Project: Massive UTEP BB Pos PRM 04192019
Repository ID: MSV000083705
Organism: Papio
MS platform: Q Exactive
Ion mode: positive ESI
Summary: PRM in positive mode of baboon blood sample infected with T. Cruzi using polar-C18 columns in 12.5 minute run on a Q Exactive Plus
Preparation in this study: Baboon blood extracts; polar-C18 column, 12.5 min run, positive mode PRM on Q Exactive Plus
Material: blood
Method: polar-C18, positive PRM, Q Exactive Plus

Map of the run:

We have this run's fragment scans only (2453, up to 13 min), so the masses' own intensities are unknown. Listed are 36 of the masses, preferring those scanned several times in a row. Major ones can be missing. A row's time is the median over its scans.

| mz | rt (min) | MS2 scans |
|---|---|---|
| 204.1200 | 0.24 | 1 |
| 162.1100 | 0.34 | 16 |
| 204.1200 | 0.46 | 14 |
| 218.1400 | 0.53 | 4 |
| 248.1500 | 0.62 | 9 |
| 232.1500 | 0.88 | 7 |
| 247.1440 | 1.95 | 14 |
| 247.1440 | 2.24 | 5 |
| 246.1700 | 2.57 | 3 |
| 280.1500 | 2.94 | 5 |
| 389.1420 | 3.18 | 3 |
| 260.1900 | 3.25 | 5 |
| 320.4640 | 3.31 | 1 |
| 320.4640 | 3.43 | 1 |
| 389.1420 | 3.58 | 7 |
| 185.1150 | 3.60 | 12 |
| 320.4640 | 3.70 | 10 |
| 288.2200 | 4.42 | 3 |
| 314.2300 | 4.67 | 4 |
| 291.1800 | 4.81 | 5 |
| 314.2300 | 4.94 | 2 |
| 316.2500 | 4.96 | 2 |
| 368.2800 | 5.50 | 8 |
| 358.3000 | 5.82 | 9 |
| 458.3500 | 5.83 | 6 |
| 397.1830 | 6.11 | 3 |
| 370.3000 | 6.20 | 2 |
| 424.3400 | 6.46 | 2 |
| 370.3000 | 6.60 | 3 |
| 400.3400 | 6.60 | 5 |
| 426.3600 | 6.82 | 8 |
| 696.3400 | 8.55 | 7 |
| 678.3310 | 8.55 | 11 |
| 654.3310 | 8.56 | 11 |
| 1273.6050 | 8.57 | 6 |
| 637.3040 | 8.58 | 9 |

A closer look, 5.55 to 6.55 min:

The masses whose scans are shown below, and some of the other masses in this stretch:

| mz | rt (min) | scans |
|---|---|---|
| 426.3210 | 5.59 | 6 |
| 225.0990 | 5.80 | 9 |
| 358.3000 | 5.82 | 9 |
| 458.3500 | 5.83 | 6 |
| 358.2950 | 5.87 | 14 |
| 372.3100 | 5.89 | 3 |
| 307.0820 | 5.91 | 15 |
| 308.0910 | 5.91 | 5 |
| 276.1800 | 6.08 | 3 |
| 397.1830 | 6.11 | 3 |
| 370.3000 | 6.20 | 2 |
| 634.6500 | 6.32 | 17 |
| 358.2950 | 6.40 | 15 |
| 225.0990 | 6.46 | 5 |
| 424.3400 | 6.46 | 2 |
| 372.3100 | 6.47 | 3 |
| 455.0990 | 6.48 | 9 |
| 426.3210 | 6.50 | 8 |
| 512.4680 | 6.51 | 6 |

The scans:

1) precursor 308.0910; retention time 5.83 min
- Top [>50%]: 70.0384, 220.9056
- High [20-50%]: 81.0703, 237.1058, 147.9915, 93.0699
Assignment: Best ion formula, uncertain: C16H15NNaO4+. This ion alone may not settle the call.

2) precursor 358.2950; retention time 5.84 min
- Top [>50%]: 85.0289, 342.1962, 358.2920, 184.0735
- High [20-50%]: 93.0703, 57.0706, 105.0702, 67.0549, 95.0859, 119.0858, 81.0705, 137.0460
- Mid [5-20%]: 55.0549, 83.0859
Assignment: Fragments with one fitting formula: 119.0858 C9H11+, 105.0702 C8H9+, 95.0859 C7H11+, 93.0703 C7H9+, 85.0289 C4H5O2+, 83.0859 C6H11+, 81.0705 C6H9+, 67.0549 C5H7+, 57.0706 C4H9+, 55.0549 C4H7+.

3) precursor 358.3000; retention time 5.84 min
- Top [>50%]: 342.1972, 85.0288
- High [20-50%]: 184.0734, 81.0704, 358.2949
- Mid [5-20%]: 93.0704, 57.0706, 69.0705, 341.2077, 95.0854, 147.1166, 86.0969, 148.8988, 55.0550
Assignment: Fragments with one fitting formula: 93.0704 C7H9+, 86.0969 C5H12N+, 85.0288 C4H5O2+, 81.0704 C6H9+, 69.0705 C5H9+, 57.0706 C4H9+, 55.0550 C4H7+.

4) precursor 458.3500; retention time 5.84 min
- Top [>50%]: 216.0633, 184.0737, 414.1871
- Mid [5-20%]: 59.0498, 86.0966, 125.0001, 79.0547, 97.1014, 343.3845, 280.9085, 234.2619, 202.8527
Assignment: Fragments with one fitting formula: 97.1014 C7H13+, 86.0966 C5H12N+, 79.0547 C6H7+, 59.0498 C3H7O+.

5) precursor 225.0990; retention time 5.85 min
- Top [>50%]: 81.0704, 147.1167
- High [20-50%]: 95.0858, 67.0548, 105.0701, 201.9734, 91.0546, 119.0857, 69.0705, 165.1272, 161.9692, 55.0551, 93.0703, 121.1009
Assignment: Fragments with one fitting formula: 119.0857 C9H11+, 105.0701 C8H9+, 95.0858 C7H11+, 93.0703 C7H9+, 91.0546 C7H7+, 81.0704 C6H9+, 69.0705 C5H9+, 67.0548 C5H7+, 55.0551 C4H7+. Possible markers: 91.0546 (benzyl or tropylium).

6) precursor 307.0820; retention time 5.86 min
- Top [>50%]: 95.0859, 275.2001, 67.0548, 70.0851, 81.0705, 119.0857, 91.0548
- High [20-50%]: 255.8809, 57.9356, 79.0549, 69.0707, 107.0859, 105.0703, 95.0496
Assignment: Fragments with one fitting formula: 119.0857 C9H11+, 107.0859 C8H11+, 105.0703 C8H9+, 95.0859 C7H11+, 91.0548 C7H7+, 81.0705 C6H9+, 79.0549 C6H7+, 69.0707 C5H9+, 67.0548 C5H7+. Possible markers: 91.0548 (benzyl or tropylium).

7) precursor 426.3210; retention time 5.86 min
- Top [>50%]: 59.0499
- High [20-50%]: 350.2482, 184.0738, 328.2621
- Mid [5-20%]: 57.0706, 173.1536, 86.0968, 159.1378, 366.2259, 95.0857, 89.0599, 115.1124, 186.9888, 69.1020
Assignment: Likely cholic acid, CC(CCC(=O)O)C1CCC2C3C(O)CC4CC(O)CCC4(C)C3CC(O)C12C or a close isomer (C24H40O5, [M+NH4]+). A better scan would help confirm this. Confidence 0.73.
Assigned peaks:
- 173.1536 C10H21O2+
- 159.1378 C9H19O2+
- 115.1124 C7H15O+
- 95.0857 C7H11+
- 59.0499 C3H7O+
- 57.0706 C4H9+
Candidates for C24H40O5 [M+NH4]+, with the chance of each:
- cholic acid, CC(CCC(=O)O)C1CCC2C3C(O)CC4CC(O)CCC4(C)C3CC(O)C12C (14%)
- CCCCCCC(C)CC(O)C=CC1C(O)CC(=O)C1CCCCC=CC(=O)O (10%)
- Muricholic acid, CC(CCC(=O)O)C1CCC2C3C(O)C(O)C4CC(O)CCC4(C)C3CCC12C (10%)
- CC(CCC(=O)O)C1CCC2C3C(CCC12C)C1(C)CCC(O)CC1CC3(O)O (9%)
- Cygnocholic acid, CC(CCC(=O)O)C1CC(O)C2C3C(O)CC4CC(O)CCC4(C)C3CCC12C (5%)
- not listed (52%)

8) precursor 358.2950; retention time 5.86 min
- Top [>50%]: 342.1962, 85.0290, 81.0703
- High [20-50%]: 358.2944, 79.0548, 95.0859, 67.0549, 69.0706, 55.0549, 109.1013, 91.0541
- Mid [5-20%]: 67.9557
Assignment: Ion formula C20H40NO4+; adduct and structure open. Confidence 0.92. Class: Fatty Acyls. A better scan would help confirm this.
Assigned peaks:
- 358.2944 precursor
- 109.1013 C8H13+
- 95.0859 C7H11+
- 91.0541 C7H7+
- 85.0290 C4H5O2+
- 81.0703 C6H9+
- 79.0548 C6H7+
- 69.0706 C5H9+
- 67.0549 C5H7+
- 55.0549 C4H7+

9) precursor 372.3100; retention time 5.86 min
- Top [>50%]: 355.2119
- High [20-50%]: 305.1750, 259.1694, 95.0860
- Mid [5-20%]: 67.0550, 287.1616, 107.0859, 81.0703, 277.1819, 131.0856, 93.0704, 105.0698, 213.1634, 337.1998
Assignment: Ion formula C21H42NO4+; adduct and structure open. A better scan would help confirm this. Much of the strong signal is not assigned to this ion.

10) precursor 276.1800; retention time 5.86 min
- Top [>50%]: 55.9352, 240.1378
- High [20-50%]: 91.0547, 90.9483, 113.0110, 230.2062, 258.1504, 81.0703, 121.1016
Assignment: Best ion formula, uncertain: C13H26NO5+. A better scan would help confirm this. Confidence 0.80.
Assigned peaks:
- 121.1016 C9H13+
- 91.0547 C7H7+
- 81.0703 C6H9+

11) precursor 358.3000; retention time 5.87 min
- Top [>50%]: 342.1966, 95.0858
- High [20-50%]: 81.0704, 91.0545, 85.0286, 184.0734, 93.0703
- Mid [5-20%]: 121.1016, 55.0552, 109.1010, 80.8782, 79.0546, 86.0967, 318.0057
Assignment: Fragments with one fitting formula: 121.1016 C9H13+, 95.0858 C7H11+, 93.0703 C7H9+, 91.0545 C7H7+, 86.0967 C5H12N+, 85.0286 C4H5O2+, 81.0704 C6H9+, 79.0546 C6H7+, 55.0552 C4H7+. Possible markers: 91.0545 (benzyl or tropylium).

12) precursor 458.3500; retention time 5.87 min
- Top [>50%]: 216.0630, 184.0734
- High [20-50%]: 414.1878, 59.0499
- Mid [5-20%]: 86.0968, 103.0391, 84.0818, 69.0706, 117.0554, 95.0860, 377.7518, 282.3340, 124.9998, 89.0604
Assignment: Fragments with one fitting formula: 103.0391 C4H7O3+, 95.0860 C7H11+, 89.0604 C4H9O2+, 86.0968 C5H12N+, 84.0818 C5H10N+, 69.0706 C5H9+, 59.0499 C3H7O+.

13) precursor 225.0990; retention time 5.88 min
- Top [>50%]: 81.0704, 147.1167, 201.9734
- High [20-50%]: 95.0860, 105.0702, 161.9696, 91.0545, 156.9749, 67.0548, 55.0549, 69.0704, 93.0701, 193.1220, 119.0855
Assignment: Fragments with one fitting formula: 105.0702 C8H9+, 95.0860 C7H11+, 93.0701 C7H9+, 91.0545 C7H7+, 81.0704 C6H9+, 69.0704 C5H9+, 67.0548 C5H7+, 55.0549 C4H7+. Possible markers: 91.0545 (benzyl or tropylium).

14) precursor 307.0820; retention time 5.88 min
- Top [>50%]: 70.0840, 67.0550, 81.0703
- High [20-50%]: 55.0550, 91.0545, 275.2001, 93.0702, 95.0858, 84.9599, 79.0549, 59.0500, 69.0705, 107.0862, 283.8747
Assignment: Best ion formula, uncertain: C16H11N4O3+. The call may need more than this one scan.

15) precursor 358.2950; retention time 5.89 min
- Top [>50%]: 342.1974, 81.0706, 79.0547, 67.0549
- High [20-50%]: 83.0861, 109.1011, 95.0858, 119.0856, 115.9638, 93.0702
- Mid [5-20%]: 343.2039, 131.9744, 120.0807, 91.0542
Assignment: Ion formula C20H40NO4+; adduct and structure open. A better scan would help confirm this. Confidence 0.94.
Assigned peaks:
- 120.0807 C8H10N+
- 119.0856 C9H11+
- 109.1011 C8H13+
- 95.0858 C7H11+
- 93.0702 C7H9+
- 91.0542 C7H7+
- 83.0861 C6H11+
- 81.0706 C6H9+
- 79.0547 C6H7+
- 67.0549 C5H7+

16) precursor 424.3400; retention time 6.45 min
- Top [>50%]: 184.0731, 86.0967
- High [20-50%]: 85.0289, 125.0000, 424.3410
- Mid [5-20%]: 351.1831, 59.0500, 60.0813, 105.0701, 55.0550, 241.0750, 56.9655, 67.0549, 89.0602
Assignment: Fragments with one fitting formula: 105.0701 C8H9+, 89.0602 C4H9O2+, 86.0967 C5H12N+, 85.0289 C4H5O2+, 67.0549 C5H7+, 60.0813 C3H10N+, 59.0500 C3H7O+, 55.0550 C4H7+. Possible markers: 85.0289 (the acylcarnitine marker).

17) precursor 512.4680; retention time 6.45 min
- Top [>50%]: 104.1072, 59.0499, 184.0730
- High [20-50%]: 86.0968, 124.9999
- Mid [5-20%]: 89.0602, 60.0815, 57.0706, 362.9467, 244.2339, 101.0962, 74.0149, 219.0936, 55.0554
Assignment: Fragments with one fitting formula: 104.1072 C5H14NO+, 89.0602 C4H9O2+, 86.0968 C5H12N+, 60.0815 C3H10N+, 59.0499 C3H7O+, 57.0706 C4H9+, 55.0554 C4H7+. Possible markers: 104.1072 (choline).

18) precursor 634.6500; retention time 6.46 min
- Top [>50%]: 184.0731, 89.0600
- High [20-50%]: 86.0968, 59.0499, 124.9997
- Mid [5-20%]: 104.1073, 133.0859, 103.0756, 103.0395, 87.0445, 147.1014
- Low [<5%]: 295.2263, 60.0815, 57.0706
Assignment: Fragments with one fitting formula: 104.1073 C5H14NO+, 103.0395 C4H7O3+, 89.0600 C4H9O2+, 87.0445 C4H7O2+, 86.0968 C5H12N+, 59.0499 C3H7O+. Possible markers: 104.1073 (choline), 89.0600 (polyethylene glycol unit).

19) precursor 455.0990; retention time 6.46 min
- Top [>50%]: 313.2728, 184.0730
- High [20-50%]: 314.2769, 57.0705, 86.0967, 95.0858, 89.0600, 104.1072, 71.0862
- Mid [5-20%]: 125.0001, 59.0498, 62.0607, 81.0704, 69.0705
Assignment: Fragments with one fitting formula: 104.1072 C5H14NO+, 95.0858 C7H11+, 89.0600 C4H9O2+, 86.0967 C5H12N+, 81.0704 C6H9+, 71.0862 C5H11+, 69.0705 C5H9+, 62.0607 C2H8NO+, 59.0498 C3H7O+, 57.0705 C4H9+. Possible markers: 104.1072 (choline), 89.0600 (polyethylene glycol unit).

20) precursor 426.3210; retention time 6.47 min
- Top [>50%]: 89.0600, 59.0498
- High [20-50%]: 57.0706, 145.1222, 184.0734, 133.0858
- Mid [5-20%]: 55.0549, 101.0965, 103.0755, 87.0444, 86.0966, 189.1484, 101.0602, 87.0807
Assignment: Best ion formula, uncertain: C24H44NO5+. A better scan would help confirm this. Confidence 0.82.
Assigned peaks:
- 189.1484 C10H21O3+
- 145.1222 C8H17O2+
- 103.0755 C5H11O2+
- 101.0965 C6H13O+
- 101.0602 C5H9O2+
- 87.0807 C5H11O+
- 87.0444 C4H7O2+
- 59.0498 C3H7O+
- 57.0706 C4H9+
- 55.0549 C4H7+

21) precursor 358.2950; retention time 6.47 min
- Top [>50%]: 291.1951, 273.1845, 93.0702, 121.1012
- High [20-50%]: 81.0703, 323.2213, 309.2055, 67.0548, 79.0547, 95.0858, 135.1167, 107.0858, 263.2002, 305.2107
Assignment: Ion formula C20H40NO4+; adduct and structure open. A better scan would help confirm this. Confidence 0.91.
Assigned peaks:
- 263.2002 C17H27O2+
- 135.1167 C10H15+
- 121.1012 C9H13+
- 107.0858 C8H11+
- 95.0858 C7H11+
- 93.0702 C7H9+
- 81.0703 C6H9+
- 79.0547 C6H7+
- 67.0548 C5H7+

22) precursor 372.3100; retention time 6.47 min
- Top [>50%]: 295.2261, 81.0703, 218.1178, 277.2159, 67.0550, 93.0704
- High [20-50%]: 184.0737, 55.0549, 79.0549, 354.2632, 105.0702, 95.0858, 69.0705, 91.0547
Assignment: Fragments with one fitting formula: 105.0702 C8H9+, 95.0858 C7H11+, 93.0704 C7H9+, 91.0547 C7H7+, 81.0703 C6H9+, 79.0549 C6H7+, 69.0705 C5H9+, 67.0550 C5H7+, 55.0549 C4H7+. Possible markers: 91.0547 (benzyl or tropylium).

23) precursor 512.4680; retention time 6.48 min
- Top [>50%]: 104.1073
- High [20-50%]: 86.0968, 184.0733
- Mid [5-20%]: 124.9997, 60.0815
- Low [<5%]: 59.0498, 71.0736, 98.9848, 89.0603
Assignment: Best ion formula, uncertain: C31H62NO4+. The call may need more than this one scan. Confidence 0.53.
Assigned peaks:
- 104.1073 C5H14NO+
- 86.0968 C5H12N+
- 60.0815 C3H10N+
- 59.0498 C3H7O+

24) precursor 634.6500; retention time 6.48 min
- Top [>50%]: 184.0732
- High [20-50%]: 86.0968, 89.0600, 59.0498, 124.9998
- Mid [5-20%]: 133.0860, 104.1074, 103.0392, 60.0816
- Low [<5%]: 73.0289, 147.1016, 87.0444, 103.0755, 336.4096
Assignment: Fragments with one fitting formula: 104.1074 C5H14NO+, 103.0392 C4H7O3+, 89.0600 C4H9O2+, 86.0968 C5H12N+, 60.0816 C3H10N+, 59.0498 C3H7O+. Possible markers: 89.0600 (polyethylene glycol unit).

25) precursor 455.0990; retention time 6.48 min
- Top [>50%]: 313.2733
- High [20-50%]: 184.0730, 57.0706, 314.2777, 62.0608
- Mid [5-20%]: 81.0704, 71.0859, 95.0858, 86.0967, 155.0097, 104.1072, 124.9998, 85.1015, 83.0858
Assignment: Fragments with one fitting formula: 104.1072 C5H14NO+, 95.0858 C7H11+, 86.0967 C5H12N+, 85.1015 C6H13+, 83.0858 C6H11+, 81.0704 C6H9+, 71.0859 C5H11+, 62.0608 C2H8NO+, 57.0706 C4H9+.

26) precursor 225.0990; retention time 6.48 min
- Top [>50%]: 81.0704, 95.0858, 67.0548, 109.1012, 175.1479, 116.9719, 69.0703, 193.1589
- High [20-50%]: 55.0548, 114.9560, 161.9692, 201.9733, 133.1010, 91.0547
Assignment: Likely inorganic or metal-containing ion. A better scan would help confirm this. Confidence 0.78.

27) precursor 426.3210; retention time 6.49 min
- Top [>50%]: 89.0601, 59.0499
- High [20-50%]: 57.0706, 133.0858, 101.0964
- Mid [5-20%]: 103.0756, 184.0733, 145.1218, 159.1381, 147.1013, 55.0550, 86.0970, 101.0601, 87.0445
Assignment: Best ion formula, uncertain: C24H44NO5+. Confidence 0.70.
Assigned peaks:
- 159.1381 C9H19O2+
- 147.1013 C7H15O3+
- 145.1218 C8H17O2+
- 103.0756 C5H11O2+
- 101.0964 C6H13O+
- 101.0601 C5H9O2+
- 87.0445 C4H7O2+
- 86.0970 C5H12N+
- 59.0499 C3H7O+
- 57.0706 C4H9+
- 55.0550 C4H7+

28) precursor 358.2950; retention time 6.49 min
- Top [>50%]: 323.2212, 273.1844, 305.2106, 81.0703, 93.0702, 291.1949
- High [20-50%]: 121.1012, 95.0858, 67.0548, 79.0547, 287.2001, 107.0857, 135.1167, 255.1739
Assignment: Ion formula C20H40NO4+; adduct and structure open. A better scan would help confirm this. Confidence 0.90.
Assigned peaks:
- 135.1167 C10H15+
- 121.1012 C9H13+
- 107.0857 C8H11+
- 95.0858 C7H11+
- 93.0702 C7H9+
- 81.0703 C6H9+
- 79.0547 C6H7+
- 67.0548 C5H7+

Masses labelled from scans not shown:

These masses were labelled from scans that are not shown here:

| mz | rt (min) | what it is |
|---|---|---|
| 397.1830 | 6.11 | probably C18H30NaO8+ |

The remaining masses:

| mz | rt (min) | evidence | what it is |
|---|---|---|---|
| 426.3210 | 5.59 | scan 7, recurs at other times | likely cholic acid or an isomer, C24H40O5 [M+NH4]+ (perhaps background, or a peak's tail) |
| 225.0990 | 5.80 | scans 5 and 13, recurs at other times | unlabelled (perhaps background, or a peak's tail) |
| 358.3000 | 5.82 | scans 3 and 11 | unlabelled |
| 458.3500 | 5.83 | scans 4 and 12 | unlabelled |
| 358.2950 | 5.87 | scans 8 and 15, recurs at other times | probably C20H40NO4+ (perhaps background, or a peak's tail) |
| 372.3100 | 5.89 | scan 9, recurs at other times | probably C21H42NO4+ (the spectrum may be mixed) (perhaps background, or a peak's tail) |
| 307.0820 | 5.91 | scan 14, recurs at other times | tentatively C16H11N4O3+ (perhaps background, or a peak's tail) |
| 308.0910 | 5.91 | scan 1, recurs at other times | tentatively C16H15NNaO4+ (perhaps background, or a peak's tail) |
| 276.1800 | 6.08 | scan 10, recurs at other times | tentatively C13H26NO5+ (perhaps background, or a peak's tail) |
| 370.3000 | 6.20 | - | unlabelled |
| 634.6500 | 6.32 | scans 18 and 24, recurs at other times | unlabelled (perhaps background, or a peak's tail) |
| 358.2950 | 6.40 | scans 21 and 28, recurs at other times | probably C20H40NO4+ (perhaps background, or a peak's tail) |
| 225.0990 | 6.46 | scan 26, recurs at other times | probably an inorganic or metal-containing ion (perhaps background, or a peak's tail) |
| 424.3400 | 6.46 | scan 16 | unlabelled |
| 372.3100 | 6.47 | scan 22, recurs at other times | unlabelled (perhaps background, or a peak's tail) |
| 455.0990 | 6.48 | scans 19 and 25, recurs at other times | unlabelled (perhaps background, or a peak's tail) |
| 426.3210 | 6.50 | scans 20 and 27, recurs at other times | tentatively C24H44NO5+ (perhaps background, or a peak's tail) |
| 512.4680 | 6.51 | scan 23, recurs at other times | tentatively C31H62NO4+ (perhaps background, or a peak's tail) |